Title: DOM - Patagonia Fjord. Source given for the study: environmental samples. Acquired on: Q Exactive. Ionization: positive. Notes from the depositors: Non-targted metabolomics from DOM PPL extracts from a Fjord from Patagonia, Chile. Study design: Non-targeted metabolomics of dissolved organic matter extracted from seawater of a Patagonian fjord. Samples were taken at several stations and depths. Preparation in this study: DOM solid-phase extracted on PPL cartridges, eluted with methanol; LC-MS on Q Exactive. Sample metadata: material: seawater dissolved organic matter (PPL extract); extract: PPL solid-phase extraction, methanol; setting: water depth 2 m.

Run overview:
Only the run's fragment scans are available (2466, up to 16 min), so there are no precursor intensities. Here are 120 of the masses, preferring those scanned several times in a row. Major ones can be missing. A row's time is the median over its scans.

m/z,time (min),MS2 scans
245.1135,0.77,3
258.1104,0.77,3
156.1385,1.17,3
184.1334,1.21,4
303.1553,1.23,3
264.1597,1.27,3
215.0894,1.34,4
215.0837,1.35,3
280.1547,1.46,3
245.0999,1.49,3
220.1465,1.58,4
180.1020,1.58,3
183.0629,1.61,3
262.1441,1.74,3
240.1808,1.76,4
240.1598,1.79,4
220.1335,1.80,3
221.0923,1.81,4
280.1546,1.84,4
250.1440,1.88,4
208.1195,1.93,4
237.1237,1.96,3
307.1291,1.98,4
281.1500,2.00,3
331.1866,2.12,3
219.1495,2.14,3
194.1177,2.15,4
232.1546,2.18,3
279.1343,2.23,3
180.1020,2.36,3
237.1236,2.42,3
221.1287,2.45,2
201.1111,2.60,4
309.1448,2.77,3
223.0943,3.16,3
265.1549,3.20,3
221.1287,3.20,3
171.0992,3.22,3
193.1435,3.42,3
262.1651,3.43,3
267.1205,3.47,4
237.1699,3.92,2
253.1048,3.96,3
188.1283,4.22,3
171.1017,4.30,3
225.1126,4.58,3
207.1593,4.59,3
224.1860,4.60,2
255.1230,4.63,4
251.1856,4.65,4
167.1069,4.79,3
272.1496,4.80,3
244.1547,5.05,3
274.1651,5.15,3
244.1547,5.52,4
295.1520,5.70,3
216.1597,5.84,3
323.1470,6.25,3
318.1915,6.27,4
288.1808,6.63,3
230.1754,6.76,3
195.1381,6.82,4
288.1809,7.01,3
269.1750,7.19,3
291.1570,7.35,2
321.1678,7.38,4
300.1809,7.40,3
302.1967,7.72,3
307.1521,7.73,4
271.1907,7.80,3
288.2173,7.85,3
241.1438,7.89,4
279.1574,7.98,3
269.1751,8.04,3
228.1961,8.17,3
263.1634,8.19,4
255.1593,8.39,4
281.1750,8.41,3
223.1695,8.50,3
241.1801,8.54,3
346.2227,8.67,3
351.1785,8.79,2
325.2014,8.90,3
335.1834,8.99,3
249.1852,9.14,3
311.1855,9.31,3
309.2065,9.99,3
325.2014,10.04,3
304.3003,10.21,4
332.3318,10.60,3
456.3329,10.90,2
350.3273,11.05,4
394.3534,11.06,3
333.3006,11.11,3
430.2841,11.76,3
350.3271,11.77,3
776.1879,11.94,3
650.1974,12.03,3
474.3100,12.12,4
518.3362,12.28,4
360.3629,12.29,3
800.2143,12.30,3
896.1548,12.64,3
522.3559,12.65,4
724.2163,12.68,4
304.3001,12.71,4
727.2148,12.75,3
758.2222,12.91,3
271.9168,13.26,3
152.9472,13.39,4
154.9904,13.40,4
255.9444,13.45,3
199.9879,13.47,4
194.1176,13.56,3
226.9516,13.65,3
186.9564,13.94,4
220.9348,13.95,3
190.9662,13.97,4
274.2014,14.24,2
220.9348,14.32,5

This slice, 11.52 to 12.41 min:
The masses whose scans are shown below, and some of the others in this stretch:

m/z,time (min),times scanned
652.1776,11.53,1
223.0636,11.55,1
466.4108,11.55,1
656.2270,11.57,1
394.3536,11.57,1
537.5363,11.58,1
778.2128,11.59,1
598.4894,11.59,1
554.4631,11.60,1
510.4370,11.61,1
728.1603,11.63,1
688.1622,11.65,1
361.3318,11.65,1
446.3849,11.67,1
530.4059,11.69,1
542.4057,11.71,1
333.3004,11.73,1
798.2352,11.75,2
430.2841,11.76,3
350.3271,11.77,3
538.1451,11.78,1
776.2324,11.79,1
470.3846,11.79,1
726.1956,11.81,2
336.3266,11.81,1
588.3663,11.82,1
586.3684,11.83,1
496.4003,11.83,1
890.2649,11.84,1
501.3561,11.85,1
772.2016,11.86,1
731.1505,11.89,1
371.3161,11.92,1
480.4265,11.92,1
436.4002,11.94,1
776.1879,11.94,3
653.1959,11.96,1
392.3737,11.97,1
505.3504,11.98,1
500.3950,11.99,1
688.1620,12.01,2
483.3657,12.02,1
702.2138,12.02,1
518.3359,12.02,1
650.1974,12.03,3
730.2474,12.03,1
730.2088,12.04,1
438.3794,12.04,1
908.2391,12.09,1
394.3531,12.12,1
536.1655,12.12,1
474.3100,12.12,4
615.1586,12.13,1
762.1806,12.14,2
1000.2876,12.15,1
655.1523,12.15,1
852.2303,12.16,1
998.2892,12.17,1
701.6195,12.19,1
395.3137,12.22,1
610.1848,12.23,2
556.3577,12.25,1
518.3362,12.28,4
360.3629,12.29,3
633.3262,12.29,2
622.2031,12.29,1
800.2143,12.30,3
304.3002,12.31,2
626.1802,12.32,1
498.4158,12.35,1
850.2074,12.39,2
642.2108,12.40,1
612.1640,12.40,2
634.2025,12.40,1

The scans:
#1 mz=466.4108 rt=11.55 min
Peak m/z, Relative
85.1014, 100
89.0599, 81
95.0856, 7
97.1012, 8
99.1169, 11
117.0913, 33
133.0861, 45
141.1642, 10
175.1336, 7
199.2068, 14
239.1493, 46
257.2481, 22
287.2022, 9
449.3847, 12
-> Ion C25H56NO6+, likely [M+NH4]+ of C25H52O6; structure open. Likely class: Organooxygen compounds.
Assigned peaks:
- 449.3847 C25H53O6+ loss of NH3
- 239.1493 C10H23O6+
- 175.1336 C9H19O3+
- 141.1642 C10H21+
- 117.0913 C6H13O2+
- 99.1169 C7H15+
- 97.1012 C7H13+
- 95.0856 C7H11+
- 85.1014 C6H13+
Possible structures for C25H52O6 [M+NH4]+ (probability):
- CCCCCCCCCCCCCCCOCCOCCOCCOCCOCCO: 0.53
- not listed: 0.47

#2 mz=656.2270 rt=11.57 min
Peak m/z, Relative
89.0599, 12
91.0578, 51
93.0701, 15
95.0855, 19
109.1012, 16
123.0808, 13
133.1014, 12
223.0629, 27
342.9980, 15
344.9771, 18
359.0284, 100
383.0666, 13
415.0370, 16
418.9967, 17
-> Small ions: 133.1014 C10H13+, 109.1012 C8H13+, 95.0855 C7H11+, 93.0701 C7H9+, 89.0599 C4H9O2+.

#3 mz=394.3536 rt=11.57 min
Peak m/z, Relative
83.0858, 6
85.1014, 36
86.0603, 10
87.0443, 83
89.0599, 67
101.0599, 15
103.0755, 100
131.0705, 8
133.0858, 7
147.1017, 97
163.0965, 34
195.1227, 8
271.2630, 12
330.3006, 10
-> Ion C21H48NO5+, likely [M+NH4]+ of C21H44O5; structure open.
Assigned peaks:
- 330.3006 C19H40NO3+
- 195.1227 C8H19O5+
- 163.0965 C7H15O4+
- 147.1017 C7H15O3+
- 131.0705 C6H11O3+
- 103.0755 C5H11O2+
- 101.0599 C5H9O2+
- 87.0443 C4H7O2+
- 85.1014 C6H13+
- 83.0858 C6H11+

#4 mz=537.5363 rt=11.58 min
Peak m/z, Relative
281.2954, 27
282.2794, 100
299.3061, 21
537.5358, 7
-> Ion C34H69N2O2+, likely [M+H]+ of C34H68N2O2; structure open. Likely class: Fatty Acyls.
Assigned peaks:
- 537.5358 precursor
- 299.3061 C18H39N2O+
- 282.2794 C18H36NO+
- 281.2954 C18H37N2+
Possible structures for C34H68N2O2 [M+H]+ (probability):
- N-[2-(hexadecanoylamino)ethyl]hexadecanamide, CCCCCCCCCCCCCCCC(=O)NCCNC(=O)CCCCCCCCCCCCCCC: 0.54
- 2-hexyl-N-[2-(2-hexyldecanoylamino)ethyl]decanamide, CCCCCCCCC(CCCCCC)C(=O)NCCNC(=O)C(CCCCCC)CCCCCCCC: 0.04
- not listed: 0.42

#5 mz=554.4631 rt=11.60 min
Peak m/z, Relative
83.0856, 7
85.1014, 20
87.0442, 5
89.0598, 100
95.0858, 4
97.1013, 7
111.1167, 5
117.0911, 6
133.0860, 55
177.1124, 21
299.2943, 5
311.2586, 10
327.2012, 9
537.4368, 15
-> Ion C29H64NO8+, likely [M+NH4]+ of C29H60O8; structure open. Likely class: Organooxygen compounds.
Assigned peaks:
- 537.4368 C29H61O8+ loss of NH3
- 327.2012 C14H31O8+
- 299.2943 C19H39O2+
- 117.0911 C6H13O2+
- 111.1167 C8H15+
- 97.1013 C7H13+
- 95.0858 C7H11+
- 87.0442 C4H7O2+
- 85.1014 C6H13+
- 83.0856 C6H11+
Possible structures for C29H60O8 [M+NH4]+ (probability):
- CCCCCCCCCCCCCCCOCCOCCOCCOCCOCCOCCOCCO: 0.48
- not listed: 0.52

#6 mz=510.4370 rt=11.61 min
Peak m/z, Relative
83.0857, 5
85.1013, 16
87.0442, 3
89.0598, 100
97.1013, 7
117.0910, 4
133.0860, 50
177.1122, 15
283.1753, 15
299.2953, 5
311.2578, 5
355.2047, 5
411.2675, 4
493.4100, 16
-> Ion C27H60NO7+, likely [M+NH4]+ of C27H56O7; structure open.
Assigned peaks:
- 493.4100 C27H57O7+ loss of NH3
- 283.1753 C12H27O7+
- 97.1013 C7H13+
- 85.1013 C6H13+
- 83.0857 C6H11+
Possible structures for C27H56O7 [M+NH4]+ (probability):
- CCCCCCCCCCCCCCCOCCOCCOCCOCCOCCOCCO: 0.50
- not listed: 0.50

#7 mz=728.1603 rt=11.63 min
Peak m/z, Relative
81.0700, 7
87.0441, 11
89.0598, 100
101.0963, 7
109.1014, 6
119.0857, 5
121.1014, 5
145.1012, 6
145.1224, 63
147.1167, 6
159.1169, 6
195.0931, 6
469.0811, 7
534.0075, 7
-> Small ions: 159.1169 C12H15+, 147.1167 C11H15+, 145.1224 C8H17O2+, 145.1012 C11H13+, 109.1014 C8H13+, 101.0963 C6H13O+, 89.0598 C4H9O2+, 87.0441 C4H7O2+, 81.0700 C6H9+. Possible markers: 89.0598 (polyethylene glycol unit).

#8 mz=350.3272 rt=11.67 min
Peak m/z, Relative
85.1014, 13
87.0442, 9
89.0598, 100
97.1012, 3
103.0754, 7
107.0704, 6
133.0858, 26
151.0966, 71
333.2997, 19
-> Tentatively 2-[2-(2-tridecoxyethoxy)ethoxy]ethanol, CCCCCCCCCCCCCOCCOCCOCCO or a related isomer (C19H40O4, [M+NH4]+).
Assigned peaks:
- 333.2997 C19H41O4+ loss of NH3
- 151.0966 C6H15O4+
- 107.0704 C4H11O3+
- 103.0754 C5H11O2+
- 87.0442 C4H7O2+
- 85.1014 C6H13+

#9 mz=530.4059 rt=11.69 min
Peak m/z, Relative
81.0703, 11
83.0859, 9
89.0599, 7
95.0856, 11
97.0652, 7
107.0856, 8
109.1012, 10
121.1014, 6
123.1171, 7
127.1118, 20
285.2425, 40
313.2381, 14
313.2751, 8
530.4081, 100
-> Tentative composition C29H56NO7+.
Assigned peaks:
- 530.4081 precursor
- 313.2381 C18H33O4+
- 285.2425 C17H33O3+
- 127.1118 C8H15O+
- 123.1171 C9H15+
- 109.1012 C8H13+
- 107.0856 C8H11+
- 97.0652 C6H9O+
- 95.0856 C7H11+
- 83.0859 C6H11+
- 81.0703 C6H9+

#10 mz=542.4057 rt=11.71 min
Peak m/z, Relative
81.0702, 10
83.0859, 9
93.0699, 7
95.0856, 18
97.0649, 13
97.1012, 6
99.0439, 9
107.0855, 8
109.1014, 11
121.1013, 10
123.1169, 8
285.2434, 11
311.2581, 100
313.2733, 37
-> Tentative composition C30H56NO7+.
Assigned peaks:
- 313.2733 C19H37O3+
- 311.2581 C19H35O3+
- 285.2434 C17H33O3+
- 123.1169 C9H15+
- 109.1014 C8H13+
- 107.0855 C8H11+
- 99.0439 C5H7O2+
- 97.1012 C7H13+
- 97.0649 C6H9O+
- 95.0856 C7H11+
- 93.0699 C7H9+
- 83.0859 C6H11+
- 81.0702 C6H9+

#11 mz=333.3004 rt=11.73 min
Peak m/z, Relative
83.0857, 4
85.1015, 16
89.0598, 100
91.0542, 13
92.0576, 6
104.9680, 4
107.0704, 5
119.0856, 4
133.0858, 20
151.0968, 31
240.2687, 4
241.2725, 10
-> Elutes with scan 8, and together they fit one molecule, C19H40O4, as [M+NH4]+ there and [M+H]+ here. Tentatively 2-[2-(2-tridecoxyethoxy)ethoxy]ethanol, CCCCCCCCCCCCCOCCOCCOCCO or a related isomer (C19H40O4, [M+H]+). Likely class: Organooxygen compounds.
Assigned peaks:
- 151.0968 C6H15O4+
- 119.0856 C9H11+
- 107.0704 C4H11O3+
- 91.0542 C7H7+
- 85.1015 C6H13+
- 83.0857 C6H11+

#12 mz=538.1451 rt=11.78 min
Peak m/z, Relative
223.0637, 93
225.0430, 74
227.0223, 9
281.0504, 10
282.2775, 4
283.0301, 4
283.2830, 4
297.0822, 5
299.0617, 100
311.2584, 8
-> Reads as siloxane background ion.

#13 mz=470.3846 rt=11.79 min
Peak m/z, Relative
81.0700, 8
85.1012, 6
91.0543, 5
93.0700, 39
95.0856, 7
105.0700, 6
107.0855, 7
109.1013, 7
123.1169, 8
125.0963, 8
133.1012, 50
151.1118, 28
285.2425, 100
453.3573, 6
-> Tentative composition C27H52NO5+.
Assigned peaks:
- 453.3573 C27H49O5+ loss of NH3
- 285.2425 C17H33O3+
- 151.1118 C10H15O+
- 133.1012 C10H13+
- 125.0963 C8H13O+
- 123.1169 C9H15+
- 109.1013 C8H13+
- 107.0855 C8H11+
- 105.0700 C8H9+
- 95.0856 C7H11+
- 93.0700 C7H9+
- 91.0543 C7H7+
- 85.1012 C6H13+
- 81.0700 C6H9+

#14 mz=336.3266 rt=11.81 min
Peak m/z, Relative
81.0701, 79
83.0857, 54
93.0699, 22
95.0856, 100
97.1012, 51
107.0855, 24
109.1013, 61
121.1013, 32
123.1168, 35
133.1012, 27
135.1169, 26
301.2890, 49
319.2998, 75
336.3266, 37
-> Ion C22H42NO+, likely [M+H]+ of C22H41NO; structure open.
Assigned peaks:
- 336.3266 precursor
- 319.2998 C22H39O+ loss of NH3
- 301.2890 C22H37+ loss of H2O + NH3
- 135.1169 C10H15+
- 133.1012 C10H13+
- 123.1168 C9H15+
- 109.1013 C8H13+
- 107.0855 C8H11+
- 97.1012 C7H13+
- 95.0856 C7H11+
- 93.0699 C7H9+
- 83.0857 C6H11+
- 81.0701 C6H9+

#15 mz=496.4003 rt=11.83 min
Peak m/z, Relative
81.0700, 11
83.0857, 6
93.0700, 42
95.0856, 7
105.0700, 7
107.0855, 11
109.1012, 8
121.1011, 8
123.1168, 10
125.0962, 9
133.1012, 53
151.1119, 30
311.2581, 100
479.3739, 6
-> Tentative composition C29H54NO5+.
Assigned peaks:
- 479.3739 C29H51O5+ loss of NH3
- 311.2581 C19H35O3+
- 151.1119 C10H15O+
- 133.1012 C10H13+
- 125.0962 C8H13O+
- 123.1168 C9H15+
- 109.1012 C8H13+
- 107.0855 C8H11+
- 105.0700 C8H9+
- 95.0856 C7H11+
- 93.0700 C7H9+
- 83.0857 C6H11+
- 81.0700 C6H9+

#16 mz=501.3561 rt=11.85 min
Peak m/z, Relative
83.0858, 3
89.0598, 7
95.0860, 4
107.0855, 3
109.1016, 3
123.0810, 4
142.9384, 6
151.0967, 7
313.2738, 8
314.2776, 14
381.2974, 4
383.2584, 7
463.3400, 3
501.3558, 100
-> Ion formula C29H50NaO5+; adduct and structure open. Another ion of the same compound would help confirm this.
Assigned peaks:
- 501.3558 precursor
- 463.3400 C26H48NaO5+ loss of C3H2
- 381.2974 C21H42NaO4+
- 313.2738 C19H37O3+
- 151.0967 C6H15O4+
- 109.1016 C8H13+
- 107.0855 C8H11+
- 95.0860 C7H11+
- 83.0858 C6H11+

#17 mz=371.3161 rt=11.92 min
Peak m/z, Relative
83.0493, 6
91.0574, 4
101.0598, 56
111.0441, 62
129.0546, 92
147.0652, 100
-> Tentative: Di(2-ethylhexyl) adipate (C22H42O4, [M+H]+), CCCCC(CC)COC(=O)CCCCC(=O)OCC(CC)CCCC, or a close isomer.
Assigned peaks:
- 147.0652 C6H11O4+
- 129.0546 C6H9O3+
- 111.0441 C6H7O2+
- 101.0598 C5H9O2+
- 83.0493 C5H7O+

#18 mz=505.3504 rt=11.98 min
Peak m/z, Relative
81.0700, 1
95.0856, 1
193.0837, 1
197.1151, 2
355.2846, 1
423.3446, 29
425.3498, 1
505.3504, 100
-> Tentative composition C28H50NaO6+. Another ion of the same compound would help confirm this.
Assigned peaks:
- 505.3504 precursor
- 423.3446 C24H48NaO4+ loss of C4H2O2
- 197.1151 C9H18NaO3+
- 95.0856 C7H11+

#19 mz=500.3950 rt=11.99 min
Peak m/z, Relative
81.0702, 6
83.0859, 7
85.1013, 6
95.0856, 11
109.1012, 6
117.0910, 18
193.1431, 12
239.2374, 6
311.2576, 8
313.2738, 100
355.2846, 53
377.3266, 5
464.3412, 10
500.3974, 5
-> Tentative composition C28H54NO6+.
Assigned peaks:
- 500.3974 precursor
- 377.3266 C21H45O5+
- 355.2846 C21H39O4+
- 313.2738 C19H37O3+
- 311.2576 C19H35O3+
- 239.2374 C16H31O+
- 193.1431 C9H21O4+
- 117.0910 C6H13O2+
- 109.1012 C8H13+
- 95.0856 C7H11+
- 85.1013 C6H13+
- 83.0859 C6H11+
- 81.0702 C6H9+

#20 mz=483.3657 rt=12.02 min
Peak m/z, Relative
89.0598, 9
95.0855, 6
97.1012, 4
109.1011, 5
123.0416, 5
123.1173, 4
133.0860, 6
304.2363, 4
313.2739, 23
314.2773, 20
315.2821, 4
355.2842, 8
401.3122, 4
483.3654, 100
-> Small ions: 133.0860 C6H13O3+, 123.1173 C9H15+, 109.1011 C8H13+, 97.1012 C7H13+, 95.0855 C7H11+, 89.0598 C4H9O2+. Possible markers: 133.0860 (polyethylene glycol unit), 89.0598 (polyethylene glycol unit).

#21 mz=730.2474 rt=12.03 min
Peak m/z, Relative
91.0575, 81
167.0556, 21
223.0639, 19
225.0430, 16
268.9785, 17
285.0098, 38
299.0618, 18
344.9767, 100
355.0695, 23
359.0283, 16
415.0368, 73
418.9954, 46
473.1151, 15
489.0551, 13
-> Reads as siloxane background ion.

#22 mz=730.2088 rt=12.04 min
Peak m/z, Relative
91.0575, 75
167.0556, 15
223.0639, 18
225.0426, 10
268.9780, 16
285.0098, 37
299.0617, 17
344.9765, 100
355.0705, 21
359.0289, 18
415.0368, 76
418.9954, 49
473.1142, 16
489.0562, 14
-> Reads as siloxane background ion.

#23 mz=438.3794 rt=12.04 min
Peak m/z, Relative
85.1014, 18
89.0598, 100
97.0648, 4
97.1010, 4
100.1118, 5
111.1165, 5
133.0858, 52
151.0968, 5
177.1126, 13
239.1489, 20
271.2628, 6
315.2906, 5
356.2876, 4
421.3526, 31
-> Ion C23H52NO6+, likely [M+NH4]+ of C23H48O6; structure open. Likely class: Organooxygen compounds.
Assigned peaks:
- 421.3526 C23H49O6+ loss of NH3
- 239.1489 C10H23O6+
- 151.0968 C6H15O4+
- 111.1165 C8H15+
- 97.0648 C6H9O+
- 85.1014 C6H13+

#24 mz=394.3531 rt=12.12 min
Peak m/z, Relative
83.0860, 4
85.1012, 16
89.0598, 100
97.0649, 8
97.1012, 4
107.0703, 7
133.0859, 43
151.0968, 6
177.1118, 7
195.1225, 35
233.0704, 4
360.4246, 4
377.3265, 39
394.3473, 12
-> Ion C21H48NO5+, likely [M+NH4]+ of C21H44O5; structure open. Likely class: Organooxygen compounds.
Assigned peaks:
- 377.3265 C21H45O5+ loss of NH3
- 195.1225 C8H19O5+
- 151.0968 C6H15O4+
- 107.0703 C4H11O3+
- 97.1012 C7H13+
- 97.0649 C6H9O+
- 85.1012 C6H13+
Possible structures for C21H44O5 [M+NH4]+ (probability):
- 2-[2-[2-(2-tridecoxyethoxy)ethoxy]ethoxy]ethanol, CCCCCCCCCCCCCOCCOCCOCCOCCO: 0.39
- 2-[2-[2-[2-(11-methyldodecoxy)ethoxy]ethoxy]ethoxy]ethanol, CC(C)CCCCCCCCCCOCCOCCOCCOCCO: 0.11
- CCCCCCCCCC(C)CCOCCOCCOCCOCCO (in silico): 0.03
- not listed: 0.47

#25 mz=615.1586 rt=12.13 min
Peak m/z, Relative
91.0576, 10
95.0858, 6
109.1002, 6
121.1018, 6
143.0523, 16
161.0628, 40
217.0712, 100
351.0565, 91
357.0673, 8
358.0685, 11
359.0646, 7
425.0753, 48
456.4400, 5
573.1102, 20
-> Losses from the precursor: C3H6 to 573.1102. Small ions: 95.0858 C7H11+.

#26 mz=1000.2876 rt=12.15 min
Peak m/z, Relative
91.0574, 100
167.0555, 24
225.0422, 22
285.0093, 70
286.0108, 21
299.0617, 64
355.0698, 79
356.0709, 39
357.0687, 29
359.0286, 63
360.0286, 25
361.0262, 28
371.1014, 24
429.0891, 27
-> Reads as siloxane background ion.

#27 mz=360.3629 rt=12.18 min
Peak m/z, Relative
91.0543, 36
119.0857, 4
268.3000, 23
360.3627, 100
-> Cetalkonium, CCCCCCCCCCCCCCCC[N+](C)(C)Cc1ccccc1 or a close isomer (C25H46N, [M]+). Likely class: Benzene and substituted derivatives.
Assigned peaks:
- 360.3627 precursor
- 268.3000 C18H38N+ loss of C7H8
- 119.0857 C9H11+
- 91.0543 C7H7+

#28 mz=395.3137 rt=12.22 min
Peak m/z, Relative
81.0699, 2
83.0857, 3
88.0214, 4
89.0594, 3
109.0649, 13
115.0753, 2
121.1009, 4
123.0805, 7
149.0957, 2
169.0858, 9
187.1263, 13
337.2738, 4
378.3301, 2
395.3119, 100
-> Small ions: 115.0753 C6H11O2+, 109.0649 C7H9O+, 89.0594 C4H9O2+, 83.0857 C6H11+, 81.0699 C6H9+. Possible markers: 89.0594 (polyethylene glycol unit).

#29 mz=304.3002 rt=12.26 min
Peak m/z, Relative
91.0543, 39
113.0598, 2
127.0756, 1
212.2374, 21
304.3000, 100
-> Benzododecinium, CCCCCCCCCCCC[N+](C)(C)Cc1ccccc1 or a close isomer (C21H38N, [M]+). Likely class: Benzene and substituted derivatives.
Assigned peaks:
- 304.3000 precursor
- 212.2374 C14H30N+ loss of C7H8
- 91.0543 C7H7+

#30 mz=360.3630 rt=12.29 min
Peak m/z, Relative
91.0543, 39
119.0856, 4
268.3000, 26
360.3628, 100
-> Cetalkonium, CCCCCCCCCCCCCCCC[N+](C)(C)Cc1ccccc1 or a close isomer (C25H46N, [M]+).
Assigned peaks:
- 360.3628 precursor
- 268.3000 C18H38N+ loss of C7H8
- 119.0856 C9H11+
- 91.0543 C7H7+

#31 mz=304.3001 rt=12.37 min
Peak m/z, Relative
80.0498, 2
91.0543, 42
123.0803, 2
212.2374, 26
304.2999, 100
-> Ion C21H38N+, likely [M]+ of C21H38N; structure open.
Assigned peaks:
- 304.2999 precursor
- 212.2374 C14H30N+ loss of C7H8
- 91.0543 C7H7+
- 80.0498 C5H6N+

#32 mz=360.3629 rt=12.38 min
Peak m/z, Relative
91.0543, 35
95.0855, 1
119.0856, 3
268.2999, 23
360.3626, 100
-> Cetalkonium, CCCCCCCCCCCCCCCC[N+](C)(C)Cc1ccccc1 or a close isomer (C25H46N, [M]+).
Assigned peaks:
- 360.3626 precursor
- 268.2999 C18H38N+ loss of C7H8
- 119.0856 C9H11+
- 91.0543 C7H7+

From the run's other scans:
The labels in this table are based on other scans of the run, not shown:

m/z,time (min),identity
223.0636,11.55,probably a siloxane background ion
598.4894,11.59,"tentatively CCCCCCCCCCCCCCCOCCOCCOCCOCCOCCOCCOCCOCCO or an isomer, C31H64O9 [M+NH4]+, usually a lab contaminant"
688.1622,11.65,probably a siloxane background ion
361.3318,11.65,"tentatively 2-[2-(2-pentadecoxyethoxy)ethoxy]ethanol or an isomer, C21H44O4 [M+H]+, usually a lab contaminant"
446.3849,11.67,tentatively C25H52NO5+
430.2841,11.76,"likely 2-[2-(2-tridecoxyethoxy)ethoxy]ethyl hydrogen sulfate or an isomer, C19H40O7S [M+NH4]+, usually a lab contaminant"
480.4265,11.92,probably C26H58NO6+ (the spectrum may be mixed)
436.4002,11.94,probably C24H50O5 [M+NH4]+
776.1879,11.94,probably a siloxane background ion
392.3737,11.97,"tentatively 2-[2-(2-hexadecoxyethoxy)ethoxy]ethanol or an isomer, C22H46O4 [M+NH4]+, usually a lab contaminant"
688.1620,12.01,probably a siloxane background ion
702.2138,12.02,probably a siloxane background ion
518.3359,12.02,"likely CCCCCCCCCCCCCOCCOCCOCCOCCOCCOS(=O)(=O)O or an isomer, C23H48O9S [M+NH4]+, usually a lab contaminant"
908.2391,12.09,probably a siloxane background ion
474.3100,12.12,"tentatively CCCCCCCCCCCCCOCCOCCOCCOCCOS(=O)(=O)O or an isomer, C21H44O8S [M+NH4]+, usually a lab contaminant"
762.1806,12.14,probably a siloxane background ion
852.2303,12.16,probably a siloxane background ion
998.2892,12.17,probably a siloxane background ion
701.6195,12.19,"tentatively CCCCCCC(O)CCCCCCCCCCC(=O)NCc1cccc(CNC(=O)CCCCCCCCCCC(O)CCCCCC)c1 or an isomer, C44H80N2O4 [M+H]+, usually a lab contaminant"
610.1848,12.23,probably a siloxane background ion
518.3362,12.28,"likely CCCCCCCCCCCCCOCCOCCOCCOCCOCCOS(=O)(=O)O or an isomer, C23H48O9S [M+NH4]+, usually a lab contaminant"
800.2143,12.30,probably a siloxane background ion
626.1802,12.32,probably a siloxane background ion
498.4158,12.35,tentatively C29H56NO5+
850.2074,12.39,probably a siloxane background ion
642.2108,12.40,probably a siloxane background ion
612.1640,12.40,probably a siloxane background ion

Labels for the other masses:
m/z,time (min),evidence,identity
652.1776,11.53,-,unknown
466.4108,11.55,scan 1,"probably C25H52O6 [M+NH4]+, in a PEG-type series, so probably a contaminant"
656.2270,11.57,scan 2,unknown
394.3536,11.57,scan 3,"probably C21H44O5 [M+NH4]+, in a PEG-type series, so probably a contaminant"
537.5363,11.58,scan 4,probably C34H68N2O2 [M+H]+
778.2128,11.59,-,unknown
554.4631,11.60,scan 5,"probably C29H60O8 [M+NH4]+, in a PEG-type series, so probably a contaminant"
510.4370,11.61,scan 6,"probably C27H56O7 [M+NH4]+, in a PEG-type series, so probably a contaminant"
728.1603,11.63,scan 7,unknown
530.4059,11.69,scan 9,tentatively C29H56NO7+
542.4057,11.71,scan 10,tentatively C30H56NO7+
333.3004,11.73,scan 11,"tentatively 2-[2-(2-tridecoxyethoxy)ethoxy]ethanol or an isomer, C19H40O4 [M+H]+, usually a lab contaminant"
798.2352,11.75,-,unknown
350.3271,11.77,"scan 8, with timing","probably [M+NH4]+ of the molecule that gives 333.3004 (tentatively 2-[2-(2-tridecoxyethoxy)ethoxy]ethanol or an isomer), usually a lab contaminant"
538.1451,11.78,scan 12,probably a siloxane background ion
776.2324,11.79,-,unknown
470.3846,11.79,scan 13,tentatively C27H52NO5+
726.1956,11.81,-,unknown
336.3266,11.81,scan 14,probably C22H41NO [M+H]+
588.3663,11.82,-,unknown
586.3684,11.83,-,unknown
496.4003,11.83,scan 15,tentatively C29H54NO5+
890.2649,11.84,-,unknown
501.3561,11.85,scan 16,probably C29H50NaO5+
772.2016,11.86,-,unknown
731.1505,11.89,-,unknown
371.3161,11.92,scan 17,"tentatively Di(2-ethylhexyl) adipate or an isomer, C22H42O4 [M+H]+, usually a lab contaminant"
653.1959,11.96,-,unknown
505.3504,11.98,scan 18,tentatively C28H50NaO6+
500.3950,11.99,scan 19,tentatively C28H54NO6+
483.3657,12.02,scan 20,unknown
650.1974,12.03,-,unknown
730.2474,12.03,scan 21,probably a siloxane background ion
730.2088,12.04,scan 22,probably a siloxane background ion
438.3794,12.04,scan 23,"probably C23H48O6 [M+NH4]+, in a PEG-type series, so probably a contaminant"
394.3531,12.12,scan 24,"probably C21H44O5 [M+NH4]+, in a PEG-type series, so probably a contaminant"
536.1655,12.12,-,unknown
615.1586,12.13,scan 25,unknown
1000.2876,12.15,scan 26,probably a siloxane background ion
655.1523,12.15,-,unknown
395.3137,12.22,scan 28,unknown
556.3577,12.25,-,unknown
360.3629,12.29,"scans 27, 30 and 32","Cetalkonium or an isomer, C25H46N [M]+, usually a lab contaminant"
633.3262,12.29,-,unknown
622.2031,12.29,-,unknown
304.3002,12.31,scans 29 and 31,"Benzododecinium or an isomer, C21H38N [M]+, usually a lab contaminant"
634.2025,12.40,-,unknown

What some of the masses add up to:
- At 11.73 min, 2 masses probably come from one molecule, tentatively 2-[2-(2-tridecoxyethoxy)ethoxy]ethanol or an isomer (C19H40O4), usually a lab contaminant: 333.3004 [M+H]+ and 350.3271 [M+NH4]+.